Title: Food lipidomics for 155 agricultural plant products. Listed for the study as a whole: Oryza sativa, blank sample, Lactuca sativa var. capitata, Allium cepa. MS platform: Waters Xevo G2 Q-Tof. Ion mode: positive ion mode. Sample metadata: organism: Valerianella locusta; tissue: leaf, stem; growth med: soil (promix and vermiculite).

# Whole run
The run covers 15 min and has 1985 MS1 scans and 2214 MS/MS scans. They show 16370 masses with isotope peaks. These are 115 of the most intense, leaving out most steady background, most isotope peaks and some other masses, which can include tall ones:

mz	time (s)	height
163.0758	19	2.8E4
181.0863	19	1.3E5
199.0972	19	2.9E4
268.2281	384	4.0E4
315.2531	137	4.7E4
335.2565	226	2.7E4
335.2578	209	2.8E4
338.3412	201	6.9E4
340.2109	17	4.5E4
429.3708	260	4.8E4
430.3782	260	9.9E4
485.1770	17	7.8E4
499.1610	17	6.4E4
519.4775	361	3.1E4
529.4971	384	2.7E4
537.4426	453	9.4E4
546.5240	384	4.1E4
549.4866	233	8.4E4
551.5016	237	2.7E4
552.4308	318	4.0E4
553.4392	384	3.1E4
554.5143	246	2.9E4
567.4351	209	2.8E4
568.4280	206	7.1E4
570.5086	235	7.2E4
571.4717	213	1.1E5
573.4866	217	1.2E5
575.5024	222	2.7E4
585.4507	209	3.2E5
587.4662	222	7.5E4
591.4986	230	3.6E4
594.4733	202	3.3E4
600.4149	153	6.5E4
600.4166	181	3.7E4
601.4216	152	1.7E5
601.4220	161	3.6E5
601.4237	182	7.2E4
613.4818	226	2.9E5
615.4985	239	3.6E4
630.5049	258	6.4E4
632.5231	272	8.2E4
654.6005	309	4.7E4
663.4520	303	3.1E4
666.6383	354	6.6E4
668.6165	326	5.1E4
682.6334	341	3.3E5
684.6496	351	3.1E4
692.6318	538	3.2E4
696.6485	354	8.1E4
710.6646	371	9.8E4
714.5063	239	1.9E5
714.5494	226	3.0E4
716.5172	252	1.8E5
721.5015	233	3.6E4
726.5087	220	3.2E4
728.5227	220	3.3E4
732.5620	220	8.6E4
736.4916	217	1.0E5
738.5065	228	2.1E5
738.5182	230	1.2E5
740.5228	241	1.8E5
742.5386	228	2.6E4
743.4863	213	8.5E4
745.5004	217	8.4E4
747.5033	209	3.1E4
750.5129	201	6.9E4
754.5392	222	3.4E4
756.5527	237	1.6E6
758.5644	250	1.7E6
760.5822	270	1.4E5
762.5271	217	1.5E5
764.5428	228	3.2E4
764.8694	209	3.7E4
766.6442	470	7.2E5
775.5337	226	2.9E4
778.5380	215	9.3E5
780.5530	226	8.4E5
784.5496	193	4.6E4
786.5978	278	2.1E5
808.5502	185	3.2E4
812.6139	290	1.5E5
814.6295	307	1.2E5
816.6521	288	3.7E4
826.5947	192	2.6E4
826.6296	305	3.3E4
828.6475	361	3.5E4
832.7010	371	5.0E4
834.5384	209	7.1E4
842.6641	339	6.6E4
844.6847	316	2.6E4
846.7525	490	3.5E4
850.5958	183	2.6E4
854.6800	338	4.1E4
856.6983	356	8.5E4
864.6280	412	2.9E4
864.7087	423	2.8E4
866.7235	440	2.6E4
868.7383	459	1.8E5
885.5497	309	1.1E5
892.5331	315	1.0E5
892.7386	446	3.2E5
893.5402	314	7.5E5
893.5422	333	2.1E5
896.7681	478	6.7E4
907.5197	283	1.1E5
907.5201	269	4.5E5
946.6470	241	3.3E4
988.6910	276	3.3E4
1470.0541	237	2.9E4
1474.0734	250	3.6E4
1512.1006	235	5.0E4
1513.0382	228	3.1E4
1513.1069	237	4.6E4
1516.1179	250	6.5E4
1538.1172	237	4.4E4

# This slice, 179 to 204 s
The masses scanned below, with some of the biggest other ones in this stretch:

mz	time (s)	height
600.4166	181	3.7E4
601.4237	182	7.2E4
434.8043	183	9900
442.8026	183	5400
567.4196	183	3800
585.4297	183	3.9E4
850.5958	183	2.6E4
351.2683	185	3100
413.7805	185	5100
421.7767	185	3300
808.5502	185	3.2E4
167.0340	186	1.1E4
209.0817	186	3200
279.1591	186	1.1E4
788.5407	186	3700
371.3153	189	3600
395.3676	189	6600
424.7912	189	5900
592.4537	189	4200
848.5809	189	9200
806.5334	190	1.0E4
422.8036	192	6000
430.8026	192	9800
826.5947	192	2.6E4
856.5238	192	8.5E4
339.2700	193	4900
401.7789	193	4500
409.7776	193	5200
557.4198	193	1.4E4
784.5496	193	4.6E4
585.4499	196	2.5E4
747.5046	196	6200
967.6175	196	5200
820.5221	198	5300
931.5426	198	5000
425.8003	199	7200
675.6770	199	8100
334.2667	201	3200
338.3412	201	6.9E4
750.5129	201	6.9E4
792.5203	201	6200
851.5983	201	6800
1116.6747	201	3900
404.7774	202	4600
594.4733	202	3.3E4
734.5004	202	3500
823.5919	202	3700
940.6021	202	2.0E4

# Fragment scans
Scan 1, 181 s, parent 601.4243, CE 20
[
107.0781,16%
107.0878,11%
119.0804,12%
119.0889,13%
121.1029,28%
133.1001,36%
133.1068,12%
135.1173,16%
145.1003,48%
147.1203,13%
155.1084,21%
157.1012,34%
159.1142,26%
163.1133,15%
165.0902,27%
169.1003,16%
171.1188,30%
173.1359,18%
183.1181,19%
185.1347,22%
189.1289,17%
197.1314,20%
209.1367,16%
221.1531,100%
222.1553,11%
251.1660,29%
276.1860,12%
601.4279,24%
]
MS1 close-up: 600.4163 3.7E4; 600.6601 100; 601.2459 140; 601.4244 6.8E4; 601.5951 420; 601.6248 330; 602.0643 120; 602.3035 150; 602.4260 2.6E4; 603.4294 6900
The ion is C40H57O4+. Estimated probability 1.00. Class: Prenol lipids.
Peak formulas, by exact mass:
m/z 601.4279 C40H57O4+ (precursor)
m/z 276.1860 C21H24+•
m/z 251.1660 C15H23O3+
m/z 221.1531 C14H21O2+
m/z 197.1314 C15H17+
m/z 189.1289 C13H17O+
m/z 183.1181 C14H15+
m/z 169.1003 C13H13+
m/z 165.0902 C10H13O2+
m/z 157.1012 C12H13+
m/z 145.1003 C11H13+
m/z 135.1173 C10H15+
m/z 133.1001 C10H13+

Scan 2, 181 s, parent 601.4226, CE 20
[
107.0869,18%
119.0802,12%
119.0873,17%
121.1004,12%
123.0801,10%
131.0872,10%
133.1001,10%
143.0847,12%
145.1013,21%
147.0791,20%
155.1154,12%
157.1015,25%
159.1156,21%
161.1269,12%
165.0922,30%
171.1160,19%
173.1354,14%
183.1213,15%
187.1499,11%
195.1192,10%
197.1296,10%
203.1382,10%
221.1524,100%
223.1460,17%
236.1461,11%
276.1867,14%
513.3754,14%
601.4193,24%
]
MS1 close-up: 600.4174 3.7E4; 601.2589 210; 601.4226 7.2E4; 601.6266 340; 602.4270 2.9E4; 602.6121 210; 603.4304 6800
The ion is C40H57O4+. Estimated probability 1.00. Class: Prenol lipids.
Peak formulas, by exact mass:
m/z 601.4193 C40H57O4+ (precursor)
m/z 513.3754 C36H49O2+ (loss of C4H8O2)
m/z 276.1867 C21H24+•
m/z 221.1524 C14H21O2+
m/z 171.1160 C13H15+
m/z 165.0922 C10H13O2+
m/z 159.1156 C12H15+
m/z 157.1015 C12H13+
m/z 145.1013 C11H13+
m/z 143.0847 C11H11+
m/z 133.1001 C10H13+
m/z 123.0801 C8H11O+

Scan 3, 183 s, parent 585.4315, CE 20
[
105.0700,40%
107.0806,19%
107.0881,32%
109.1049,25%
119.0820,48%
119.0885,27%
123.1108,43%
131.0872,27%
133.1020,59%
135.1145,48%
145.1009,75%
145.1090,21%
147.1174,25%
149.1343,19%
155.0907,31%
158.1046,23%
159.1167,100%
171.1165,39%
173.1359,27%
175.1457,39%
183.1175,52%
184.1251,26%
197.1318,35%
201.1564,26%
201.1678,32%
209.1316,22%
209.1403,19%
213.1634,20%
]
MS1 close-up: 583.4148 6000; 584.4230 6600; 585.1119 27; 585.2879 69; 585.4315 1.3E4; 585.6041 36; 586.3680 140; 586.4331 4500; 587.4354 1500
Ion formula probably C40H57O3+. Some main peaks are unassigned, so the spectrum may be mixed.

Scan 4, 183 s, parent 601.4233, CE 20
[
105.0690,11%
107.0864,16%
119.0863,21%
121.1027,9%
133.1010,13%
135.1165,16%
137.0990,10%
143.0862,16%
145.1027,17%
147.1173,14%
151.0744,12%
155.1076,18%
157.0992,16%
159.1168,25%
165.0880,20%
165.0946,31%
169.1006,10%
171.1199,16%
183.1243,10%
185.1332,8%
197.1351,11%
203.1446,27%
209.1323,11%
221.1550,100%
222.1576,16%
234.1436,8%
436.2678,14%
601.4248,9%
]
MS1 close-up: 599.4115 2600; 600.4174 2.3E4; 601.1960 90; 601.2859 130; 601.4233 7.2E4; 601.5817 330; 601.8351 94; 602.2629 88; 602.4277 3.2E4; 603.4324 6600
The ion is C40H57O4+. Estimated probability 1.00. Class: Prenol lipids.
Peak formulas, by exact mass:
m/z 601.4248 C40H57O4+ (precursor)
m/z 221.1550 C14H21O2+
m/z 209.1323 C16H17+
m/z 203.1446 C14H19O+
m/z 185.1332 C14H17+
m/z 169.1006 C13H13+
m/z 159.1168 C12H15+
m/z 155.1076 C9H15O2+
m/z 151.0744 C9H11O2+
m/z 147.1173 C11H15+
m/z 143.0862 C11H11+
m/z 135.1165 C10H15+
m/z 133.1010 C10H13+
m/z 119.0863 C9H11+
m/z 107.0864 C8H11+
m/z 105.0690 C8H9+

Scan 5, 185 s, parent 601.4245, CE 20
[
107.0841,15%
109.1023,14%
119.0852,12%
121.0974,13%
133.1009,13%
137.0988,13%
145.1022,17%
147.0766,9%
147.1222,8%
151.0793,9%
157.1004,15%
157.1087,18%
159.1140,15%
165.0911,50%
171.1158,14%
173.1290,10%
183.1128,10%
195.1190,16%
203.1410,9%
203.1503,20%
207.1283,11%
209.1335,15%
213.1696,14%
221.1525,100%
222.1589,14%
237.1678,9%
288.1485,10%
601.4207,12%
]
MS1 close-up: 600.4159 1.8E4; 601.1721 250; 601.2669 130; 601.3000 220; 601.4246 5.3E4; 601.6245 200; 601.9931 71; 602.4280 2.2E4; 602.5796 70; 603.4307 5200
Ion formula probably C40H57O4+. Estimated probability 0.86. Class: Prenol lipids.
Chance of each structure for C40H56O4 [M+H]+:
9'-cis-neoxanthin, CC(C=C=C1C(C)(C)CC(O)CC1(C)O)=CC=CC(C)=CC=CC=C(C)C=CC=C(C)C=CC12OC1(C)CC(O)CC2(C)C (0.21)
Siphonaxanthin, CC(C=CC=C(C)C=CC1C(C)=CC(O)CC1(C)C)=CC=CC=C(C)C=CC=C(CO)C(=O)CC1=C(C)CC(O)CC1(C)C (0.09)
CC(C=CC=C(C)C=CC1C(C)=CC(O)CC1(C)C)=CC=CC=C(C)C=CC=C(C)C(=O)CC1=C(C)CC(O)CC1(C)CO (0.03)
not listed (0.67)
Peak formulas, by exact mass:
m/z 601.4207 C40H57O4+ (precursor)
m/z 221.1525 C14H21O2+
m/z 209.1335 C16H17+
m/z 171.1158 C13H15+
m/z 165.0911 C10H13O2+
m/z 157.1004 C12H13+
m/z 145.1022 C11H13+
m/z 133.1009 C10H13+
m/z 119.0852 C9H11+
m/z 109.1023 C8H13+

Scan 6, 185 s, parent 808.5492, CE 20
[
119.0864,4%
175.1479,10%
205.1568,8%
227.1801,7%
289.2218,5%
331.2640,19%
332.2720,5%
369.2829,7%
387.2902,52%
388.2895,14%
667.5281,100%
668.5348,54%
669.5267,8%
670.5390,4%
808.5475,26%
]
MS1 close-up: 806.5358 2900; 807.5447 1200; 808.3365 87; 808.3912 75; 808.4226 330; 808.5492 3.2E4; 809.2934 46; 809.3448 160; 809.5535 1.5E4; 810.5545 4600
Ion formula probably C45H79NO9P+.

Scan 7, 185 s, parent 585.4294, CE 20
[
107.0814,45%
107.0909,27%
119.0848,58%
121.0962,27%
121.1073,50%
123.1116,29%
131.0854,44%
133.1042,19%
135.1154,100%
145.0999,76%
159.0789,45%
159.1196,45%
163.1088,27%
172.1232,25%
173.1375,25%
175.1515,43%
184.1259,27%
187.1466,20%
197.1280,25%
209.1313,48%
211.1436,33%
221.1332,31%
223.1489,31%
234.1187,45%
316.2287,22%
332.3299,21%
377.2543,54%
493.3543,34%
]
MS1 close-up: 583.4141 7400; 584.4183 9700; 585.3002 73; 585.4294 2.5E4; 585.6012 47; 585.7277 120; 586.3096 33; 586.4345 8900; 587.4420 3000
The ion is C40H57O3+. Some main peaks are unassigned, so the spectrum may be mixed.

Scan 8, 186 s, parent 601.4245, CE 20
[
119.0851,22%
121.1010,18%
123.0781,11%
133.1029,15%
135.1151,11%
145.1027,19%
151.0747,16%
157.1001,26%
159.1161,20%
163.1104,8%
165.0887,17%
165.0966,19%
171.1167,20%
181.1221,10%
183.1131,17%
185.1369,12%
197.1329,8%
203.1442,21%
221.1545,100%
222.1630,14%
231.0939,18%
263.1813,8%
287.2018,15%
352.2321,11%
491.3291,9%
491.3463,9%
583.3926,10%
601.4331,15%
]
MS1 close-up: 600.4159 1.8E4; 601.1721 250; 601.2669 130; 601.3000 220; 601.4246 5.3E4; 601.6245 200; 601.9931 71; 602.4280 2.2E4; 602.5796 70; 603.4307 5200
The ion is C40H57O4+. Estimated probability 1.00. Class: Prenol lipids.
Peak formulas, by exact mass:
m/z 287.2018 C19H27O2+
m/z 263.1813 C20H23+
m/z 222.1630 C14H22O2+•
m/z 221.1545 C14H21O2+
m/z 203.1442 C14H19O+
m/z 197.1329 C15H17+
m/z 181.1221 C11H17O2+
m/z 171.1167 C13H15+
m/z 159.1161 C12H15+
m/z 157.1001 C12H13+
m/z 151.0747 C9H11O2+
m/z 119.0851 C9H11+

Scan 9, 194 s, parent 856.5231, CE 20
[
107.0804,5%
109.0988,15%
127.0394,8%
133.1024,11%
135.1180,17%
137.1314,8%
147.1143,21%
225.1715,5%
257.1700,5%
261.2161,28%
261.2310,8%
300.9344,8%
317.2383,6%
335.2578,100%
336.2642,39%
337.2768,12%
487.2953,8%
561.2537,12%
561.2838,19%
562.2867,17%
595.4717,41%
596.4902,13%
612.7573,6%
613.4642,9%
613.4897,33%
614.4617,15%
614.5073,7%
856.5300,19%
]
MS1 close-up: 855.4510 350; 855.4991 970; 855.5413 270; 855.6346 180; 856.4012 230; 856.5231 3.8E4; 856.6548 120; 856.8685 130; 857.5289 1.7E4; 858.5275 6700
Precursor ion composition C45H78NO12S+; no structure assigned.
Peak formulas, by exact mass:
m/z 856.5300 C45H78NO12S+ (precursor)
m/z 487.2953 C22H47O9S+
m/z 337.2768 C24H35N+•
m/z 335.2578 C21H35O3+
m/z 137.1314 C10H17+
m/z 135.1180 C10H15+
m/z 133.1024 C10H13+
m/z 127.0394 C6H7O3+

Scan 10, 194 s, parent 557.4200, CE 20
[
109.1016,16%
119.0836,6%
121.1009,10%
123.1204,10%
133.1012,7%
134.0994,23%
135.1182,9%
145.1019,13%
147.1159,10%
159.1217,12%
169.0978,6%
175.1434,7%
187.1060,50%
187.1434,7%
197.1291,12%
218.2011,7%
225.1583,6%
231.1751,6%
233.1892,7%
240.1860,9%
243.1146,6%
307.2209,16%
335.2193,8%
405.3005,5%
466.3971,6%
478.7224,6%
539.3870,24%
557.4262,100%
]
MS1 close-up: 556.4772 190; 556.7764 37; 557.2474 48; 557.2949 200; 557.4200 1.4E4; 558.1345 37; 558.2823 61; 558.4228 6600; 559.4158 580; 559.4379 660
Low-mass fragments fit 145.1019 C11H13+, 133.1012 C10H13+, 109.1016 C8H13+. Formula: undetermined. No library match.

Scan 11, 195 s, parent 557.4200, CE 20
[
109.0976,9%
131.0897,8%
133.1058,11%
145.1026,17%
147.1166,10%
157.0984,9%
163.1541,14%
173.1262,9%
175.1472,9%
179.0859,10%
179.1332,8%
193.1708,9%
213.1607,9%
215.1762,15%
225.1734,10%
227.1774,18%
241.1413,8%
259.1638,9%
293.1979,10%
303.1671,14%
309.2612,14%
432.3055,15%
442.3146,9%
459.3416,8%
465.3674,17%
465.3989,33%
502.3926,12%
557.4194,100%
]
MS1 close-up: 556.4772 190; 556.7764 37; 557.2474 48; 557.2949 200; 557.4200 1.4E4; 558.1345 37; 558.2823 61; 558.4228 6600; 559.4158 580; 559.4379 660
Ion formula probably C35H57O5+. This ion alone may not settle the call.

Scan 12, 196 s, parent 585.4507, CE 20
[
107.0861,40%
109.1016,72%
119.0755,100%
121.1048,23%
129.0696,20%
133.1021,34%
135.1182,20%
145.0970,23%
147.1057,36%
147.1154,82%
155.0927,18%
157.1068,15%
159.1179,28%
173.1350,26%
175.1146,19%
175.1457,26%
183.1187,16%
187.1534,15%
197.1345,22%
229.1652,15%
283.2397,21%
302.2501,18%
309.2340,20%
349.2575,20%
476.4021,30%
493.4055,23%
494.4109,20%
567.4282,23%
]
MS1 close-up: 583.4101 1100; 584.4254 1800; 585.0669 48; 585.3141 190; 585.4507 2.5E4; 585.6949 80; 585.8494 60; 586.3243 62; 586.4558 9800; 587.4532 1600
Low-mass fragments fit 159.1179 C12H15+, 133.1021 C10H13+, 129.0696 C10H9+, 109.1016 C8H13+, 107.0861 C8H11+. Formula: undetermined. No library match.

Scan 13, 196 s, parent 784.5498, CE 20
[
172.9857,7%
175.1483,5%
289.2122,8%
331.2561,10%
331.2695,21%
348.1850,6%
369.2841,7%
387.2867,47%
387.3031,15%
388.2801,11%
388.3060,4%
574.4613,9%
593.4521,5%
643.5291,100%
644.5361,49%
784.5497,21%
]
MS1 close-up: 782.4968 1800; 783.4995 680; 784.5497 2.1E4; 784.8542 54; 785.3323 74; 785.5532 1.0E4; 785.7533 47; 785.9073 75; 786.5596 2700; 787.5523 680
Likely formula C43H78NO9P ([M+H]+, ion C43H79NO9P+). Estimated probability 0.77.
Peak formulas, by exact mass:
m/z 784.5497 C43H79NO9P+ (precursor)
m/z 644.5361 C37H75NO5P+
m/z 643.5291 C41H71O5+
m/z 593.4521 C32H66O7P+
m/z 574.4613 C32H65NO5P+
m/z 387.2867 C25H39O3+
m/z 175.1483 C13H19+
m/z 172.9857 C2H6O7P+

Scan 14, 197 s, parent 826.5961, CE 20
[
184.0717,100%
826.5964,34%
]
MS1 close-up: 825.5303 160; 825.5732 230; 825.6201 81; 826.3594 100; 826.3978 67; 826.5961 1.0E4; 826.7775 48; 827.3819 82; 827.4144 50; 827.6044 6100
Ion formula probably C46H85NO9P+. Estimated probability 0.79. Class: Glycerophospholipids.
Peak formulas, by exact mass:
m/z 826.5964 C46H85NO9P+ (precursor)

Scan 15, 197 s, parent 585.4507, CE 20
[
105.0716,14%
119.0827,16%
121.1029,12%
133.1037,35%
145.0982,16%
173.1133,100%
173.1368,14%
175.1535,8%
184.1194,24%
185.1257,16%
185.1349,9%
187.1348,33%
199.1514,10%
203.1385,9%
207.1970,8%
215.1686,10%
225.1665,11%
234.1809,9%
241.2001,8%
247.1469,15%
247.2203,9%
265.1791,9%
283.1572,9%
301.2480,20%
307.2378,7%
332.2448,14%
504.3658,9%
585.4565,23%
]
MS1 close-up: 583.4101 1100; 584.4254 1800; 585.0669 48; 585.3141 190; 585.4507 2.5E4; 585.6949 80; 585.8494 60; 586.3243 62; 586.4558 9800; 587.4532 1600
Ion formula probably C37H61O5+. The call may need more than this one scan. Some main peaks are unassigned, so the spectrum may be mixed.

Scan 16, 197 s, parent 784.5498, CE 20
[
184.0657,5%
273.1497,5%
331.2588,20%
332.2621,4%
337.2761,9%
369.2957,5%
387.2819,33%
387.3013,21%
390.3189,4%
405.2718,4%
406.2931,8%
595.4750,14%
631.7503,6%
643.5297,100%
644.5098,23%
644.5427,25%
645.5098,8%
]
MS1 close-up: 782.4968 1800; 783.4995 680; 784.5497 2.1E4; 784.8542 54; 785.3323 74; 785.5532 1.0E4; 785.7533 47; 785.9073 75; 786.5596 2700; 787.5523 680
Ion formula probably C43H79NO9P+. Estimated probability 0.65.
Peak formulas, by exact mass:
m/z 645.5098 C40H69O6+
m/z 643.5297 C41H71O5+
m/z 390.3189 C21H44NO5+
m/z 387.3013 C22H44O3P+
m/z 273.1497 C17H21O3+

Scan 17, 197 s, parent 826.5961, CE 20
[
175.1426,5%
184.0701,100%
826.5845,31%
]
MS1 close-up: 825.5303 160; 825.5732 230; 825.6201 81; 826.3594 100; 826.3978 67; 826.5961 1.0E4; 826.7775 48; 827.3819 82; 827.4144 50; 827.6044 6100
Ion formula probably C46H85NO9P+.

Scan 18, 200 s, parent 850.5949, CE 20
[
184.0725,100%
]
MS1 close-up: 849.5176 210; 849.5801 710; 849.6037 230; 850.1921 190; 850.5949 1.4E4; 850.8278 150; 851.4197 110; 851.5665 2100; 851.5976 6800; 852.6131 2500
Likely formula C48H84NO9P ([M+H]+, ion C48H85NO9P+). Estimated probability 0.84. Class: Glycerophospholipids.
Peak formulas, by exact mass:
m/z 184.0725 C5H15NO4P+

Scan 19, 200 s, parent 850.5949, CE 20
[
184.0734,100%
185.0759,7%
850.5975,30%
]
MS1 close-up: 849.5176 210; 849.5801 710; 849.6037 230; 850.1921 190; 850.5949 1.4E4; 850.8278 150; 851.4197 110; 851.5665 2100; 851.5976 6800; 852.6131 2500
Probably PC 40:6;O, C48H84NO9P, as [M+H]+. Estimated probability 0.72.
Peak formulas, by exact mass:
m/z 850.5975 C48H85NO9P+ (precursor)
m/z 184.0734 C5H15NO4P+

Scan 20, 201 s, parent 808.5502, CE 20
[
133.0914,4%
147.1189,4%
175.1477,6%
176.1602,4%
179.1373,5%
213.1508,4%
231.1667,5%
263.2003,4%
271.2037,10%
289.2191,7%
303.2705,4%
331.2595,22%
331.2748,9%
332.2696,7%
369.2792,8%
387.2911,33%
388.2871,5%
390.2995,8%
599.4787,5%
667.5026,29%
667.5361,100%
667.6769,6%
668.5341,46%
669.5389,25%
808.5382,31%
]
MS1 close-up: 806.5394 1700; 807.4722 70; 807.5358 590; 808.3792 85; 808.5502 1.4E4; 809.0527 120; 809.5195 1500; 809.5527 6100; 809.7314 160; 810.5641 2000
Ion formula probably C45H79NO9P+.

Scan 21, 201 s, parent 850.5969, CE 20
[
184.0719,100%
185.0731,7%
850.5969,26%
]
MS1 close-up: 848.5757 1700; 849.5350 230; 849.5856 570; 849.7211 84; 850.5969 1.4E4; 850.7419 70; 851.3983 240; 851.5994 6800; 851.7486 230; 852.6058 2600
Ion formula probably C48H85NO9P+. Estimated probability 0.84. Class: Glycerophospholipids.
Peak formulas, by exact mass:
m/z 850.5969 C48H85NO9P+ (precursor)

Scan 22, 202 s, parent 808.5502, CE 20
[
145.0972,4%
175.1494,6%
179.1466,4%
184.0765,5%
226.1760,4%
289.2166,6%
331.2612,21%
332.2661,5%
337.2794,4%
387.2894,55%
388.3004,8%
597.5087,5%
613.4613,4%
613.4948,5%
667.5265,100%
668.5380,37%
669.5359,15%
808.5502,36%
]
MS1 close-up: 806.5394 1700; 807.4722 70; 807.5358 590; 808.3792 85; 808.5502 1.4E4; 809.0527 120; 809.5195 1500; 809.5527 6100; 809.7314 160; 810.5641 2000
Ion formula probably C45H79NO9P+. Estimated probability 0.83.
Peak formulas, by exact mass:
m/z 808.5502 C45H79NO9P+ (precursor)
m/z 669.5359 C43H74O3P+
m/z 668.5380 C39H75NO5P+
m/z 597.5087 C36H69O6+
m/z 387.2894 C25H39O3+
m/z 331.2612 C22H35O2+
m/z 289.2166 C19H29O2+
m/z 184.0765 C12H10NO+
m/z 175.1494 C13H19+

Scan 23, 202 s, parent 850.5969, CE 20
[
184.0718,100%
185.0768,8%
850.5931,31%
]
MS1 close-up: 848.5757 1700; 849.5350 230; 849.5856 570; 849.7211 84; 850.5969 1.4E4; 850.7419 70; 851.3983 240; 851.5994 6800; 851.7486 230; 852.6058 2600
Ion formula probably C48H85NO9P+. Estimated probability 0.82. Class: Glycerophospholipids. This scan alone may not settle the call.
Peak formulas, by exact mass:
m/z 850.5931 C48H85NO9P+ (precursor)

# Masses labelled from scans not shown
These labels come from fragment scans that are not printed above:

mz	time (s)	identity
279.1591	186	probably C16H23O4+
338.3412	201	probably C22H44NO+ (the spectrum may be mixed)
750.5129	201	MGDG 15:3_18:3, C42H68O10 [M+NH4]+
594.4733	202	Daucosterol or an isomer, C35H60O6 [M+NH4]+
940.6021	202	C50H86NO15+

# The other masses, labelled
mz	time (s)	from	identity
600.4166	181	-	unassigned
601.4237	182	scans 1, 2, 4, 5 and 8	C40H57O4+
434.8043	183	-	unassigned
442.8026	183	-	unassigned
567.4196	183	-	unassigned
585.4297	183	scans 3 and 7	tentatively C40H57O3+ (the spectrum may be mixed)
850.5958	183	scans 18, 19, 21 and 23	likely PC 40:6;O, C48H84NO9P [M+H]+
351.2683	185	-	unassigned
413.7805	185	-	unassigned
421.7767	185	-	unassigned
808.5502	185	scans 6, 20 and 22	tentatively C45H79NO9P+
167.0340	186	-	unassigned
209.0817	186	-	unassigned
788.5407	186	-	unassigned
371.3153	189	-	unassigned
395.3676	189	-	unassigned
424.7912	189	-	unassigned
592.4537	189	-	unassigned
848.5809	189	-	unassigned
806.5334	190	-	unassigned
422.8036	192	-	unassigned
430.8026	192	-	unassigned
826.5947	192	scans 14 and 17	tentatively C46H85NO9P+
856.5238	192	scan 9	C45H78NO12S+
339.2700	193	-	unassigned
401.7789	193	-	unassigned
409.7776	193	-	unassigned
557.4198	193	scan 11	tentatively C35H57O5+
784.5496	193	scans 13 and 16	probably C43H78NO9P [M+H]+
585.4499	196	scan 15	tentatively C37H61O5+ (the spectrum may be mixed)
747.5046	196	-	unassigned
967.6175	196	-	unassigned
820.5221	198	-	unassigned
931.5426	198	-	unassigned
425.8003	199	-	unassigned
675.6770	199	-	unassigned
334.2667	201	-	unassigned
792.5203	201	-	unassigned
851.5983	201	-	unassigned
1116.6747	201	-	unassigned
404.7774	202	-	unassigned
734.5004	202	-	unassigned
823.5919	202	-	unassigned